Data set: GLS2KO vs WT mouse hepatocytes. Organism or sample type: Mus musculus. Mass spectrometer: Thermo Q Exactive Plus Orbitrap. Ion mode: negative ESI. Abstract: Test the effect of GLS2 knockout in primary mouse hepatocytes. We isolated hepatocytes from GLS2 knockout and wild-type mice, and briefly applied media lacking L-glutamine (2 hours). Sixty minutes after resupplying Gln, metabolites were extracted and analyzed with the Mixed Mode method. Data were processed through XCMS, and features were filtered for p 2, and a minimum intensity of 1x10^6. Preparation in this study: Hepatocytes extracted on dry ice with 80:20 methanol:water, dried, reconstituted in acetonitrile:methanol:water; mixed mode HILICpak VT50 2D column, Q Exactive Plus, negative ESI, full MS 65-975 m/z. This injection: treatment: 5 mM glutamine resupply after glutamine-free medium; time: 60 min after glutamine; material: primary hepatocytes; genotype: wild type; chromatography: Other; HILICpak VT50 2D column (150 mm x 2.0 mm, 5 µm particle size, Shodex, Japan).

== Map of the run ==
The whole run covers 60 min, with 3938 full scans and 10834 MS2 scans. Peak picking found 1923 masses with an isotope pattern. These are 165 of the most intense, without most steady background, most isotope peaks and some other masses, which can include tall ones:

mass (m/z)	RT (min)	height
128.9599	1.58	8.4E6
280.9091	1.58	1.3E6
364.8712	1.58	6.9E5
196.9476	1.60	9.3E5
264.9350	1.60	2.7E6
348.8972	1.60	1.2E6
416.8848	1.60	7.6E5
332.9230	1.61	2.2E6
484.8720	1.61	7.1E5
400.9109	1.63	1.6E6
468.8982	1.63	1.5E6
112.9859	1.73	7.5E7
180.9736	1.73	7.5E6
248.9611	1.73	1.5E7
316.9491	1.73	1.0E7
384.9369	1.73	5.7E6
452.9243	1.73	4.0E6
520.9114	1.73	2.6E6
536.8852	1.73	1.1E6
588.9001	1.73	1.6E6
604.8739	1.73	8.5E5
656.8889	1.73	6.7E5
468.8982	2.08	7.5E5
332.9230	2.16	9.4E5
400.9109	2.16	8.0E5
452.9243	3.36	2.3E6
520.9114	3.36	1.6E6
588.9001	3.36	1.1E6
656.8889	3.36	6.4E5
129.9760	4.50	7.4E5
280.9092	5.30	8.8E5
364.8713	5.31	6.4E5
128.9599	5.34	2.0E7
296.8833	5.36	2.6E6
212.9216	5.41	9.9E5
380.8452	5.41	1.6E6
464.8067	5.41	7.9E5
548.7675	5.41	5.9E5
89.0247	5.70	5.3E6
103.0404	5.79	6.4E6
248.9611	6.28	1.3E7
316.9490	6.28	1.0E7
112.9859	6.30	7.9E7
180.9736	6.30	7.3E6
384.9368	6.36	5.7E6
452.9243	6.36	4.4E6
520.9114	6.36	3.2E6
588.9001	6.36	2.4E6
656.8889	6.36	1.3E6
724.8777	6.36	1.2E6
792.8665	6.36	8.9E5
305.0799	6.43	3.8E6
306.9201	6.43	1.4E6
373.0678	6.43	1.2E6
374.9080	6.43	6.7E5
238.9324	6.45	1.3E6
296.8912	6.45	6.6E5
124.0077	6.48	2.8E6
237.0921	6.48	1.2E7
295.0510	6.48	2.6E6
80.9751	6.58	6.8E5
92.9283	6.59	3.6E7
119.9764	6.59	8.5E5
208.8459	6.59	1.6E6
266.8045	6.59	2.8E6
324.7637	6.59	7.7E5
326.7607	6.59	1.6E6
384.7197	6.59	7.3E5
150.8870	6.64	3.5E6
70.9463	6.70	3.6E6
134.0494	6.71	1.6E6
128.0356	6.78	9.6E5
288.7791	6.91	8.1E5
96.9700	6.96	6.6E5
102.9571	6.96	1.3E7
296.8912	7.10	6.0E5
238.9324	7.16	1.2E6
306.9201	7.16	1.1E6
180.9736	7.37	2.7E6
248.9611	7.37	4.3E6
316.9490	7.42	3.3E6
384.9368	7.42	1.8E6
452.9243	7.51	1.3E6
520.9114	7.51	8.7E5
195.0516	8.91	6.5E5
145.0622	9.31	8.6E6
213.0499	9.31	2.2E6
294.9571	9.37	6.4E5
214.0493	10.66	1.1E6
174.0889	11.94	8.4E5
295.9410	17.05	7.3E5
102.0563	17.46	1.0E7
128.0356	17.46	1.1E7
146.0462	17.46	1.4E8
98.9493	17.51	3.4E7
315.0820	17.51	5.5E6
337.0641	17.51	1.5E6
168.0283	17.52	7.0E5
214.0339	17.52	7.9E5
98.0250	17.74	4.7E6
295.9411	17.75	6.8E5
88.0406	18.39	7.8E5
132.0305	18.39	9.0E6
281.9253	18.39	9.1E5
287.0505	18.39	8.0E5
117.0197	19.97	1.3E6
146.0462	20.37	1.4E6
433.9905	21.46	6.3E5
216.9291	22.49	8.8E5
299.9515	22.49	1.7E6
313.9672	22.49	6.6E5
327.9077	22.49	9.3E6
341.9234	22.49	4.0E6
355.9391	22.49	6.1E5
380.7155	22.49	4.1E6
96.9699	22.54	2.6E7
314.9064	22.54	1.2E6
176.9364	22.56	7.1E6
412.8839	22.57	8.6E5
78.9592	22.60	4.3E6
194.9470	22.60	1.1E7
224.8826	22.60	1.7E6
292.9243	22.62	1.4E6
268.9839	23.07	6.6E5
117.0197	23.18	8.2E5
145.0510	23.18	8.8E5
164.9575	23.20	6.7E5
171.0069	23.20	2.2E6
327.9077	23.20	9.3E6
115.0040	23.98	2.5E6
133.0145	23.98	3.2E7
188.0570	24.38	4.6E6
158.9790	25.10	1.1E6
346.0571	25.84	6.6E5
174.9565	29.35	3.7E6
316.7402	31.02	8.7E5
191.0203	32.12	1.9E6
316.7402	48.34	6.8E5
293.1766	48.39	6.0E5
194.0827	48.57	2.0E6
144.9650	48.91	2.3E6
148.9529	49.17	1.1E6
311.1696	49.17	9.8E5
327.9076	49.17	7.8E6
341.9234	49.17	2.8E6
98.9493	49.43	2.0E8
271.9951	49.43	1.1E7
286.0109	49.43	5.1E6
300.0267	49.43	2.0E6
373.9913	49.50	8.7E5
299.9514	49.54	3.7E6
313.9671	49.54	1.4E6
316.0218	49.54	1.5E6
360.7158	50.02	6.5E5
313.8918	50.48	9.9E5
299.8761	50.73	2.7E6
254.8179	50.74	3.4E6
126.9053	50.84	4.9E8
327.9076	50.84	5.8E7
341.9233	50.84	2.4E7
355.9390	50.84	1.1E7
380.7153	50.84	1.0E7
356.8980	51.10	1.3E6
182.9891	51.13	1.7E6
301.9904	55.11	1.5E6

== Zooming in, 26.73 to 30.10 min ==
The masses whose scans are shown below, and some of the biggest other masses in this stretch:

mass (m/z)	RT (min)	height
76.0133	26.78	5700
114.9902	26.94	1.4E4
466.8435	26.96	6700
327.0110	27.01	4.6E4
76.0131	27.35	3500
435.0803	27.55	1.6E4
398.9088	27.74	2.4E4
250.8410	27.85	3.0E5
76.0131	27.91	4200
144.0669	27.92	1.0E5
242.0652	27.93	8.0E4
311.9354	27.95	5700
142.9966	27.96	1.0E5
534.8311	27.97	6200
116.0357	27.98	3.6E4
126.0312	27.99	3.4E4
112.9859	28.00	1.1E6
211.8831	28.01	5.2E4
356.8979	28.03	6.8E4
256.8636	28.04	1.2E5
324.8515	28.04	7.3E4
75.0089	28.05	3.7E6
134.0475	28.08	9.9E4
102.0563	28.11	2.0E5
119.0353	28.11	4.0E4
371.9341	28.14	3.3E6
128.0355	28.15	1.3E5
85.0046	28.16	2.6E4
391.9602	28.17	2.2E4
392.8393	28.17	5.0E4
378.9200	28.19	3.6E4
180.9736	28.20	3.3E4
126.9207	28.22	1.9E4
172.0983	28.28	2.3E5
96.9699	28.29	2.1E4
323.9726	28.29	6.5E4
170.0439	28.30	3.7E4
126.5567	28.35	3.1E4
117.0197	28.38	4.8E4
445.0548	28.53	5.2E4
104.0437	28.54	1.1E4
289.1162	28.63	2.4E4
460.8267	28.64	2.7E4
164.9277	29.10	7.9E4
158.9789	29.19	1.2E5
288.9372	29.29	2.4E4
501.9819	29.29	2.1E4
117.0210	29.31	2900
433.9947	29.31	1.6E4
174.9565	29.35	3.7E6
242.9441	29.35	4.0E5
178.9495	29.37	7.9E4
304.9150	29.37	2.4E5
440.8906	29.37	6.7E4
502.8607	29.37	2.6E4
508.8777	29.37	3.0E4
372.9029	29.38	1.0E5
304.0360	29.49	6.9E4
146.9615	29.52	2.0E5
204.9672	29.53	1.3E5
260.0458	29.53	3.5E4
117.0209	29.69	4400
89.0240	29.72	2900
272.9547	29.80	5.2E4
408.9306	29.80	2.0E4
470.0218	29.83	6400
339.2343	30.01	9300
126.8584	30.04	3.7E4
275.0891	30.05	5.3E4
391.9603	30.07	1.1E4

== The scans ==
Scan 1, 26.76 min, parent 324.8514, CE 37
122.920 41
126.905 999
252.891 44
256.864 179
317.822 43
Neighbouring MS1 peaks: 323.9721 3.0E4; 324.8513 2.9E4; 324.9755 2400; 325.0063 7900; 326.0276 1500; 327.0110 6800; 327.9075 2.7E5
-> Reads as inorganic or metal-containing ion. Estimated probability 0.65.

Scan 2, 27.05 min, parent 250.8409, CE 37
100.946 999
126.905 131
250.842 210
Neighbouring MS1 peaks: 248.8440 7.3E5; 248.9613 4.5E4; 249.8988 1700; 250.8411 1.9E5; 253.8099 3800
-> Reads as inorganic or metal-containing ion. Estimated probability 0.65.

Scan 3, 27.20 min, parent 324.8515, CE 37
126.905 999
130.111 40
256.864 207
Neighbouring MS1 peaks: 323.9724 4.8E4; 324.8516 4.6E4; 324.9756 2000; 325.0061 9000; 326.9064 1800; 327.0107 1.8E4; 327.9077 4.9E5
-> Reads as inorganic or metal-containing ion. Estimated probability 0.65.

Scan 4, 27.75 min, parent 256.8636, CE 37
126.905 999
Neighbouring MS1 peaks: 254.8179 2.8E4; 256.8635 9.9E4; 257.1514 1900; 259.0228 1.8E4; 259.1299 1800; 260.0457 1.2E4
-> Reads as inorganic or metal-containing ion. Estimated probability 0.65.

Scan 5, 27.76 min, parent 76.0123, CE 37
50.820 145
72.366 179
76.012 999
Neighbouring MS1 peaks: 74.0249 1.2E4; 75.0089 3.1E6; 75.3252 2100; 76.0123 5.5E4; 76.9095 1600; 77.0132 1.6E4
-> Ion formula C2H3O3-; adduct and structure open. What was isolated is the M+1 isotope of that ion.

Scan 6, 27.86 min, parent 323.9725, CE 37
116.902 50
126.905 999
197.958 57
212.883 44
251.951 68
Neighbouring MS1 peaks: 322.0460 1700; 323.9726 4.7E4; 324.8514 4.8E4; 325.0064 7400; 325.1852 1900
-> Reads as inorganic or metal-containing ion. Estimated probability 0.65.

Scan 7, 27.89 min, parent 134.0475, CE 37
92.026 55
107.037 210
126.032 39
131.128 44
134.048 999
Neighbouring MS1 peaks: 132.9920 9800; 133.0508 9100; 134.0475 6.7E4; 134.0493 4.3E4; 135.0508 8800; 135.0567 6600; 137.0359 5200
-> [M-H]- of C5H5N5, probably Adenine, Nc1nc[nH]c2ncnc1-2. Estimated probability 0.76.
Fragment ions: m/z 134.048 C5H4N5- (precursor) | m/z 107.037 C4H3N4- loss of HCN | m/z 92.026 C4H2N3- loss of CH2N2
Candidates for C5H5N5 [M-H]-, with the chance of each: 76% Adenine, Nc1nc[nH]c2ncnc1-2 | 6% 1H-Pyrazolo[3,4-d]pyrimidin-4-amine, Nc1ncnc2[nH]ncc12 | 5% 1,6-dihydroimidazo[4,5-e][1,2,4]triazepine, C1=NNC=Nc2nc[nH]c21 | 13% something else

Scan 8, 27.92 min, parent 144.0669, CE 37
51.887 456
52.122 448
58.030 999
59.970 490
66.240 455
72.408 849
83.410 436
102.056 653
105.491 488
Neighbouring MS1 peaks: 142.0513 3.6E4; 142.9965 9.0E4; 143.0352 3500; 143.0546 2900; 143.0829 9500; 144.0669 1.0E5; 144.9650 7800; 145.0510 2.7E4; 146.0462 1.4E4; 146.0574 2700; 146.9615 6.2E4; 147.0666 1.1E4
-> Likely formula C6H11NO3 ([M-H]-, ion C6H10NO3-). Some main peaks are unassigned, so the spectrum may be mixed.

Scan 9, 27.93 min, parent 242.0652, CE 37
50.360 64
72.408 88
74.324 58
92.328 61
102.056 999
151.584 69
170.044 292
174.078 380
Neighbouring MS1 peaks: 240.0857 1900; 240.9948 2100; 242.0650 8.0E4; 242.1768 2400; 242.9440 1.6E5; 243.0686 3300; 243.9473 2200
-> Likely formula C7H13NO4 ([M-H+HCOONa]-, ion C8H13NNaO6-). Estimated probability 0.92. Likely class: Carboxylic acids and derivatives. Another ion of the same compound would help confirm this.
Fragment ions: m/z 174.078 C7H12NO4- loss of CHNaO2 | m/z 170.044 C5H9NNaO4- loss of C3H4O2 | m/z 102.056 C4H8NO2- loss of C4H5NaO4

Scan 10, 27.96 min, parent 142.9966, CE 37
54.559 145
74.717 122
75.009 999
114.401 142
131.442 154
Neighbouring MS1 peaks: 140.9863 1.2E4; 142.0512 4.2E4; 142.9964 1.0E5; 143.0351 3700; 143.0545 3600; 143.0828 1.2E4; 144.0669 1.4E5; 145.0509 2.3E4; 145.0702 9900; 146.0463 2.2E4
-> [M-H+HCOONa]- of C2H4O3; best candidate, uncertain: Glycolic acid, O=C(O)CO. Another ion of the same compound would help confirm this. Estimated probability 0.66.
Fragment ions: m/z 75.009 C2H3O3- loss of CHNaO2

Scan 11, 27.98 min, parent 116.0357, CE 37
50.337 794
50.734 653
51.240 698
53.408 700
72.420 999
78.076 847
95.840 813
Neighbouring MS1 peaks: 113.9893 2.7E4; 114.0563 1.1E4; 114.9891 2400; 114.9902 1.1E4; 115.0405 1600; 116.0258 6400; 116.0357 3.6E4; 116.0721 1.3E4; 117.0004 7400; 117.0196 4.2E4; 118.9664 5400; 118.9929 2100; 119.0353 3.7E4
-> Tentative composition C4H6NO3-. A better scan would help confirm this. Some main peaks are unassigned, so the spectrum may be mixed.

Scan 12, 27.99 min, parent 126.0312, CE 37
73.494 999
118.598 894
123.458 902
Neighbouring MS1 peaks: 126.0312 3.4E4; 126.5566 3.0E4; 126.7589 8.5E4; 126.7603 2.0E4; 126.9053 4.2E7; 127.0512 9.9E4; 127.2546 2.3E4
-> Tentative composition C4H4N3O2-. Another ion of the same compound would help confirm this. Some main peaks are unassigned, so the spectrum may be mixed. The spectrum may be mixed.

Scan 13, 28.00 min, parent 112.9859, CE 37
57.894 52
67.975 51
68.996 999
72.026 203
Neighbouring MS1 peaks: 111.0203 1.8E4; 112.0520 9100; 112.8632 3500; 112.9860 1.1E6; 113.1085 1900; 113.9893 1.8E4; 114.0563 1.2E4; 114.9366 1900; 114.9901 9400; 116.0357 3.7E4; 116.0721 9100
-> [M-H]- of C2HF3O2; best candidate, uncertain: Trifluoroacetic acid, O=C(O)C(F)(F)F. Estimated probability 0.51. Likely class: Carboxylic acids and derivatives.
Fragment ions: m/z 68.996 CF3- loss of CO2
Candidates for C2HF3O2 [M-H]-, with the chance of each: 51% Trifluoroacetic acid, O=C(O)C(F)(F)F | 11% 2,2-difluoro-2-hydroxyacetyl fluoride, O=C(F)C(O)(F)F | 4% 3,3,4-trifluorodioxetane, FC1OOC1(F)F | 34% something else

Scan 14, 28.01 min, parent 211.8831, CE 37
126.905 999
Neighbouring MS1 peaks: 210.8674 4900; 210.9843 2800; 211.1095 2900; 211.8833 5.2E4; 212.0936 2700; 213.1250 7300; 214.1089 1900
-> Reads as inorganic or metal-containing ion. Estimated probability 0.65.

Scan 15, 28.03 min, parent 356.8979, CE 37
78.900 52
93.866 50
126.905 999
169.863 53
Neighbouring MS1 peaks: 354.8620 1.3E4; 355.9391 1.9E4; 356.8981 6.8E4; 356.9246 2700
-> Reads as inorganic or metal-containing ion. Estimated probability 0.65.

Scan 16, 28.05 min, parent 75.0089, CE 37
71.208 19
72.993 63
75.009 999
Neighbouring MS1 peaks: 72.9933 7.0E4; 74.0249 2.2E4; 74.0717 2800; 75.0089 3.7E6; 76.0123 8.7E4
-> Ion formula C2H3O3-; adduct and structure open. A better scan would help confirm this.

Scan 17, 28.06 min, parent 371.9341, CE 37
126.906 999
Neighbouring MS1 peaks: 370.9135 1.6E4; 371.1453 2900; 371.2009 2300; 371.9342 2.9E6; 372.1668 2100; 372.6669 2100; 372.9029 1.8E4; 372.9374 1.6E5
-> Reads as inorganic or metal-containing ion. A better scan would help confirm this. Estimated probability 0.78.

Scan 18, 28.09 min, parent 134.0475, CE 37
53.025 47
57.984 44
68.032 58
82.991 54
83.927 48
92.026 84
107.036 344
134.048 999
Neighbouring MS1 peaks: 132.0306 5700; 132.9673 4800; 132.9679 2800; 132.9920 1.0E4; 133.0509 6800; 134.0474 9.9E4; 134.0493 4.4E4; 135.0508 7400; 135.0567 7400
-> [M-H]- of C5H5N5; best candidate, uncertain: Adenine, Nc1nc[nH]c2ncnc1-2. Estimated probability 0.68. Likely class: Imidazopyrimidines.
Fragment ions: m/z 134.048 C5H4N5- (precursor) | m/z 107.036 C4H3N4- loss of HCN | m/z 92.026 C4H2N3- loss of CH2N2
Candidates for C5H5N5 [M-H]-, with the chance of each: 68% Adenine, Nc1nc[nH]c2ncnc1-2 | 5% 1H-Pyrazolo[3,4-d]pyrimidin-4-amine, Nc1ncnc2[nH]ncc12 | 27% something else

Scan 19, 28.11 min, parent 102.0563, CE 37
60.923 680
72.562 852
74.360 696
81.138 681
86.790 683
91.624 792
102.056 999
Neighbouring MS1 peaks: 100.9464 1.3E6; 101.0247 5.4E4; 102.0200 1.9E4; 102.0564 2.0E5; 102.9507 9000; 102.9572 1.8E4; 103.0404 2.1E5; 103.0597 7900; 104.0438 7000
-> Tentative composition C4H8NO2-. A better scan would help confirm this. Some main peaks are unassigned, so the spectrum may be mixed.

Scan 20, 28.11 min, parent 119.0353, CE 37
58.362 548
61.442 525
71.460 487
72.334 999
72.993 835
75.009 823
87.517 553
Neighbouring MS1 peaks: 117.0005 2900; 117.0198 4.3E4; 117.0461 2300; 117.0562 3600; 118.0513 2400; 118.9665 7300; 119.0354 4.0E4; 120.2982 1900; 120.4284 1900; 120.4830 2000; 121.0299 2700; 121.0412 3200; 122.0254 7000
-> Ion formula C4H7O4-; adduct and structure open. Some main peaks are unassigned, so the spectrum may be mixed.

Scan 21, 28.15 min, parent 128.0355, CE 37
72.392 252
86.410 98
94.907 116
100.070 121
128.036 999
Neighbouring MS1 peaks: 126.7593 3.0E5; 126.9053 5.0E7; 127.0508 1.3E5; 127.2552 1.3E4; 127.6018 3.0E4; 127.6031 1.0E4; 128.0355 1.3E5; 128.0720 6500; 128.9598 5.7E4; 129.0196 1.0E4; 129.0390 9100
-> Ion formula C5H6NO3-; adduct and structure open. A better scan would help confirm this.

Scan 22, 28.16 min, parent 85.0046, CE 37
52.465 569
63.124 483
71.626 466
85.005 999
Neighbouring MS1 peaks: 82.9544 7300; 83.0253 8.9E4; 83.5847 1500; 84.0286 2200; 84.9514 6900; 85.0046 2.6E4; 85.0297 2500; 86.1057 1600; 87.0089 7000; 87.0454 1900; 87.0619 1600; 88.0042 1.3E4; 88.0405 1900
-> Ion formula C2HN2O2-; adduct and structure open. A better scan would help confirm this. Some main peaks are unassigned, so the spectrum may be mixed.

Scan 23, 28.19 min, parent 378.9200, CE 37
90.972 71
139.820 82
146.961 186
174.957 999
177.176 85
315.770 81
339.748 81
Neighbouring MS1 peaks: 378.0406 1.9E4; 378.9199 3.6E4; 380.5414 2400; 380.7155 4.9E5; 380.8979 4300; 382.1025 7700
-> Reads as inorganic or metal-containing ion. Estimated probability 0.65.

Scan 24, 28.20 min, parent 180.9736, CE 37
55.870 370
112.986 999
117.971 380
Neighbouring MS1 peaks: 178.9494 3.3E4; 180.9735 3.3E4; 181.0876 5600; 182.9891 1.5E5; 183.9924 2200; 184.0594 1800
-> Tentative composition C3HF3NaO4-. Another ion of the same compound would help confirm this. Estimated probability 0.73.
Fragment ions: m/z 112.986 C2F3O2- loss of CHNaO2

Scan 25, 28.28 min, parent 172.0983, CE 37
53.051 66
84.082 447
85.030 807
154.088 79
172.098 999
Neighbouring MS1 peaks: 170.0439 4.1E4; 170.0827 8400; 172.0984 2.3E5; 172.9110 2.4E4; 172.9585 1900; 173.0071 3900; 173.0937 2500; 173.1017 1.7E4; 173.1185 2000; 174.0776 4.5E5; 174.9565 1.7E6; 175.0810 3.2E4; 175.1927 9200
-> Likely formula C8H15NO3 ([M-H]-, ion C8H14NO3-). Estimated probability 0.80.
Fragment ions: m/z 172.098 C8H14NO3- (precursor) | m/z 154.088 C8H12NO2- loss of H2O | m/z 85.030 C4H5O2- loss of C4H9NO | m/z 84.082 C5H10N- loss of C3H4O3

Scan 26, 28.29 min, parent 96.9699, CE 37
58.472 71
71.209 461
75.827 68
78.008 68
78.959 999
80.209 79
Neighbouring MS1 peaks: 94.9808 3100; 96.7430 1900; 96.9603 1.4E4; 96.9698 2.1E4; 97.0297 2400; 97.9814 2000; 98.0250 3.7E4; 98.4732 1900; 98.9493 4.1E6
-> Ion formula H2O4P-; adduct and structure open. Possibly formed in the source. Estimated probability 0.96.
Fragment ions: m/z 78.959 O3P- loss of H2O

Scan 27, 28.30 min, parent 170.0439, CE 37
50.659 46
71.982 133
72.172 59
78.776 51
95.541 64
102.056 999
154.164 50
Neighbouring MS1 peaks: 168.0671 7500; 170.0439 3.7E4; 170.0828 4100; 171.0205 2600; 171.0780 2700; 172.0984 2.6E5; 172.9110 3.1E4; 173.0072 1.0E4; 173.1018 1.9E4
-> Tentative composition C5H9NNaO4-. Another ion of the same compound would help confirm this. Estimated probability 0.73.
Fragment ions: m/z 102.056 C4H8NO2- loss of CHNaO2

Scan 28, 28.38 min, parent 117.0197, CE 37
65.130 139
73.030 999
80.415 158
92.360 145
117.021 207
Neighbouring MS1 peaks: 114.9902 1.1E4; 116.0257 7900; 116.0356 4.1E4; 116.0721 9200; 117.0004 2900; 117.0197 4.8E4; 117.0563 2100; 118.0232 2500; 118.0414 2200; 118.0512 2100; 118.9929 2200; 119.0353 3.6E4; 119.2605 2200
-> Ion formula C4H5O4-; adduct and structure open. A better scan would help confirm this. Estimated probability 0.98.
Fragment ions: m/z 73.030 C3H5O2- loss of CO2

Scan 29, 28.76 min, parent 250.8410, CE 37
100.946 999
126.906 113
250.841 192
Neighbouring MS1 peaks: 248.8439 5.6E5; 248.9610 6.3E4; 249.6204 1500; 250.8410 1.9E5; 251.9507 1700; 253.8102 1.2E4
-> Reads as inorganic or metal-containing ion. Estimated probability 0.65.

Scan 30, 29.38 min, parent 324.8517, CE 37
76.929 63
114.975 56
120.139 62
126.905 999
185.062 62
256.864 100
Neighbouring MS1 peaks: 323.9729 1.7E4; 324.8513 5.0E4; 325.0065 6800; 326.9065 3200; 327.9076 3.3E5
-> Reads as inorganic or metal-containing ion. Estimated probability 0.65.

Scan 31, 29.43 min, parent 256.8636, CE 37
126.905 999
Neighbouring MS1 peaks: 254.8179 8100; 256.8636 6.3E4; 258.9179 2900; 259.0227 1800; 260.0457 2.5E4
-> Reads as inorganic or metal-containing ion. Estimated probability 0.65.

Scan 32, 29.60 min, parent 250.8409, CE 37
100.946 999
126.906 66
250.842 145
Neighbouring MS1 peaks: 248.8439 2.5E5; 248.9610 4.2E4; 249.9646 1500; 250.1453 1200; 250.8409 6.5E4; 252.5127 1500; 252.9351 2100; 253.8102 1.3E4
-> Reads as inorganic or metal-containing ion. Estimated probability 0.65.

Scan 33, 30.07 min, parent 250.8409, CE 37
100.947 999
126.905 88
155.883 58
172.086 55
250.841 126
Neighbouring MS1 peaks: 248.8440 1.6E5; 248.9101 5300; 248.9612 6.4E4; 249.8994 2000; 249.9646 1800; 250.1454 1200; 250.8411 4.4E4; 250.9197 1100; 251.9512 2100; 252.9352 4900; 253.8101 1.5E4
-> Reads as inorganic or metal-containing ion. Estimated probability 0.65.

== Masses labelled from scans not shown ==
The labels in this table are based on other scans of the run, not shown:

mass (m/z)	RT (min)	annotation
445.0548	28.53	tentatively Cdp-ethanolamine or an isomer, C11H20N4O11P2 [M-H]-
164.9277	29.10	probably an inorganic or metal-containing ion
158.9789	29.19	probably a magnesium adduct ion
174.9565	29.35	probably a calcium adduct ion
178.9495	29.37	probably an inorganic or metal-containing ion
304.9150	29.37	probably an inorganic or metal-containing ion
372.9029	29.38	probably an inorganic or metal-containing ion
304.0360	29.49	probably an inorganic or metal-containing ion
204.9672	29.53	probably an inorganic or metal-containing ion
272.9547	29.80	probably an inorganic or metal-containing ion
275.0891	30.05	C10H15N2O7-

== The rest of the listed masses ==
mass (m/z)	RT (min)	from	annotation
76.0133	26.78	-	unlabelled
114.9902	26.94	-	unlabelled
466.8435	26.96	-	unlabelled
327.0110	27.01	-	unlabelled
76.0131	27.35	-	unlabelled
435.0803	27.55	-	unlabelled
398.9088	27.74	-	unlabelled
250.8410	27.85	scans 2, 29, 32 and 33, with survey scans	probably an isotope peak of 248.8439
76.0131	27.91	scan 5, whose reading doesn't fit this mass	unlabelled
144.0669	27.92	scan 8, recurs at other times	probably C6H11NO3 [M-H]- (the spectrum may be mixed) (perhaps background, or a peak's tail)
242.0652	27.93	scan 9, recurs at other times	probably C7H13NO4 [M-H+HCOONa]- (perhaps background, or a peak's tail)
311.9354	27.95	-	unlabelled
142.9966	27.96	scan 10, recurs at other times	tentatively Glycolic acid, C2H4O3 [M-H+HCOONa]- (perhaps background, or a peak's tail)
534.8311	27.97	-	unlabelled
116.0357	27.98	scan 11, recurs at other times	tentatively C4H6NO3- (the spectrum may be mixed) (perhaps background, or a peak's tail)
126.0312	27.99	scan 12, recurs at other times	tentatively C4H4N3O2- (the spectrum may be mixed) (perhaps background, or a peak's tail)
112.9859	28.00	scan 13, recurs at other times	tentatively Trifluoroacetic acid, C2HF3O2 [M-H]-, usually a lab contaminant (perhaps background, or a peak's tail)
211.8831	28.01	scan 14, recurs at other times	probably an inorganic or metal-containing ion (perhaps background, or a peak's tail)
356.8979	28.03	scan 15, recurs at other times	probably an inorganic or metal-containing ion (perhaps background, or a peak's tail)
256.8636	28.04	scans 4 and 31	probably an inorganic or metal-containing ion
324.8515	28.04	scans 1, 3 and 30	probably an inorganic or metal-containing ion
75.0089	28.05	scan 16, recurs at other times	probably C2H3O3- (perhaps background, or a peak's tail)
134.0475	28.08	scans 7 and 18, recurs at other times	likely Adenine, C5H5N5 [M-H]- (perhaps background, or a peak's tail)
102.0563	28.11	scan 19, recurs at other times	tentatively C4H8NO2- (the spectrum may be mixed) (perhaps background, or a peak's tail)
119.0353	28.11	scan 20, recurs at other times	probably C4H7O4- (the spectrum may be mixed) (perhaps background, or a peak's tail)
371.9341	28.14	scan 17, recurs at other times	probably an inorganic or metal-containing ion (perhaps background, or a peak's tail)
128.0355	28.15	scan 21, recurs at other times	probably C5H6NO3- (perhaps background, or a peak's tail)
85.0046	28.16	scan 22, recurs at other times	probably C2HN2O2- (the spectrum may be mixed) (perhaps background, or a peak's tail)
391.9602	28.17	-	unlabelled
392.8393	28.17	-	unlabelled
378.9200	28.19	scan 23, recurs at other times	probably an inorganic or metal-containing ion (perhaps background, or a peak's tail)
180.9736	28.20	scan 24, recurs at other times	tentatively C3HF3NaO4- (perhaps background, or a peak's tail)
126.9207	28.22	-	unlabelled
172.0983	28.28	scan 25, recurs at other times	probably C8H15NO3 [M-H]- (perhaps background, or a peak's tail)
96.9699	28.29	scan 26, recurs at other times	probably H2O4P- (perhaps background, or a peak's tail)
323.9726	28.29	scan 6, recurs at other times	probably an inorganic or metal-containing ion (perhaps background, or a peak's tail)
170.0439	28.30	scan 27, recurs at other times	tentatively C5H9NNaO4- (perhaps background, or a peak's tail)
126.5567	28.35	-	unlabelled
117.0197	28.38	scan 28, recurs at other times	probably C4H5O4- (perhaps background, or a peak's tail)
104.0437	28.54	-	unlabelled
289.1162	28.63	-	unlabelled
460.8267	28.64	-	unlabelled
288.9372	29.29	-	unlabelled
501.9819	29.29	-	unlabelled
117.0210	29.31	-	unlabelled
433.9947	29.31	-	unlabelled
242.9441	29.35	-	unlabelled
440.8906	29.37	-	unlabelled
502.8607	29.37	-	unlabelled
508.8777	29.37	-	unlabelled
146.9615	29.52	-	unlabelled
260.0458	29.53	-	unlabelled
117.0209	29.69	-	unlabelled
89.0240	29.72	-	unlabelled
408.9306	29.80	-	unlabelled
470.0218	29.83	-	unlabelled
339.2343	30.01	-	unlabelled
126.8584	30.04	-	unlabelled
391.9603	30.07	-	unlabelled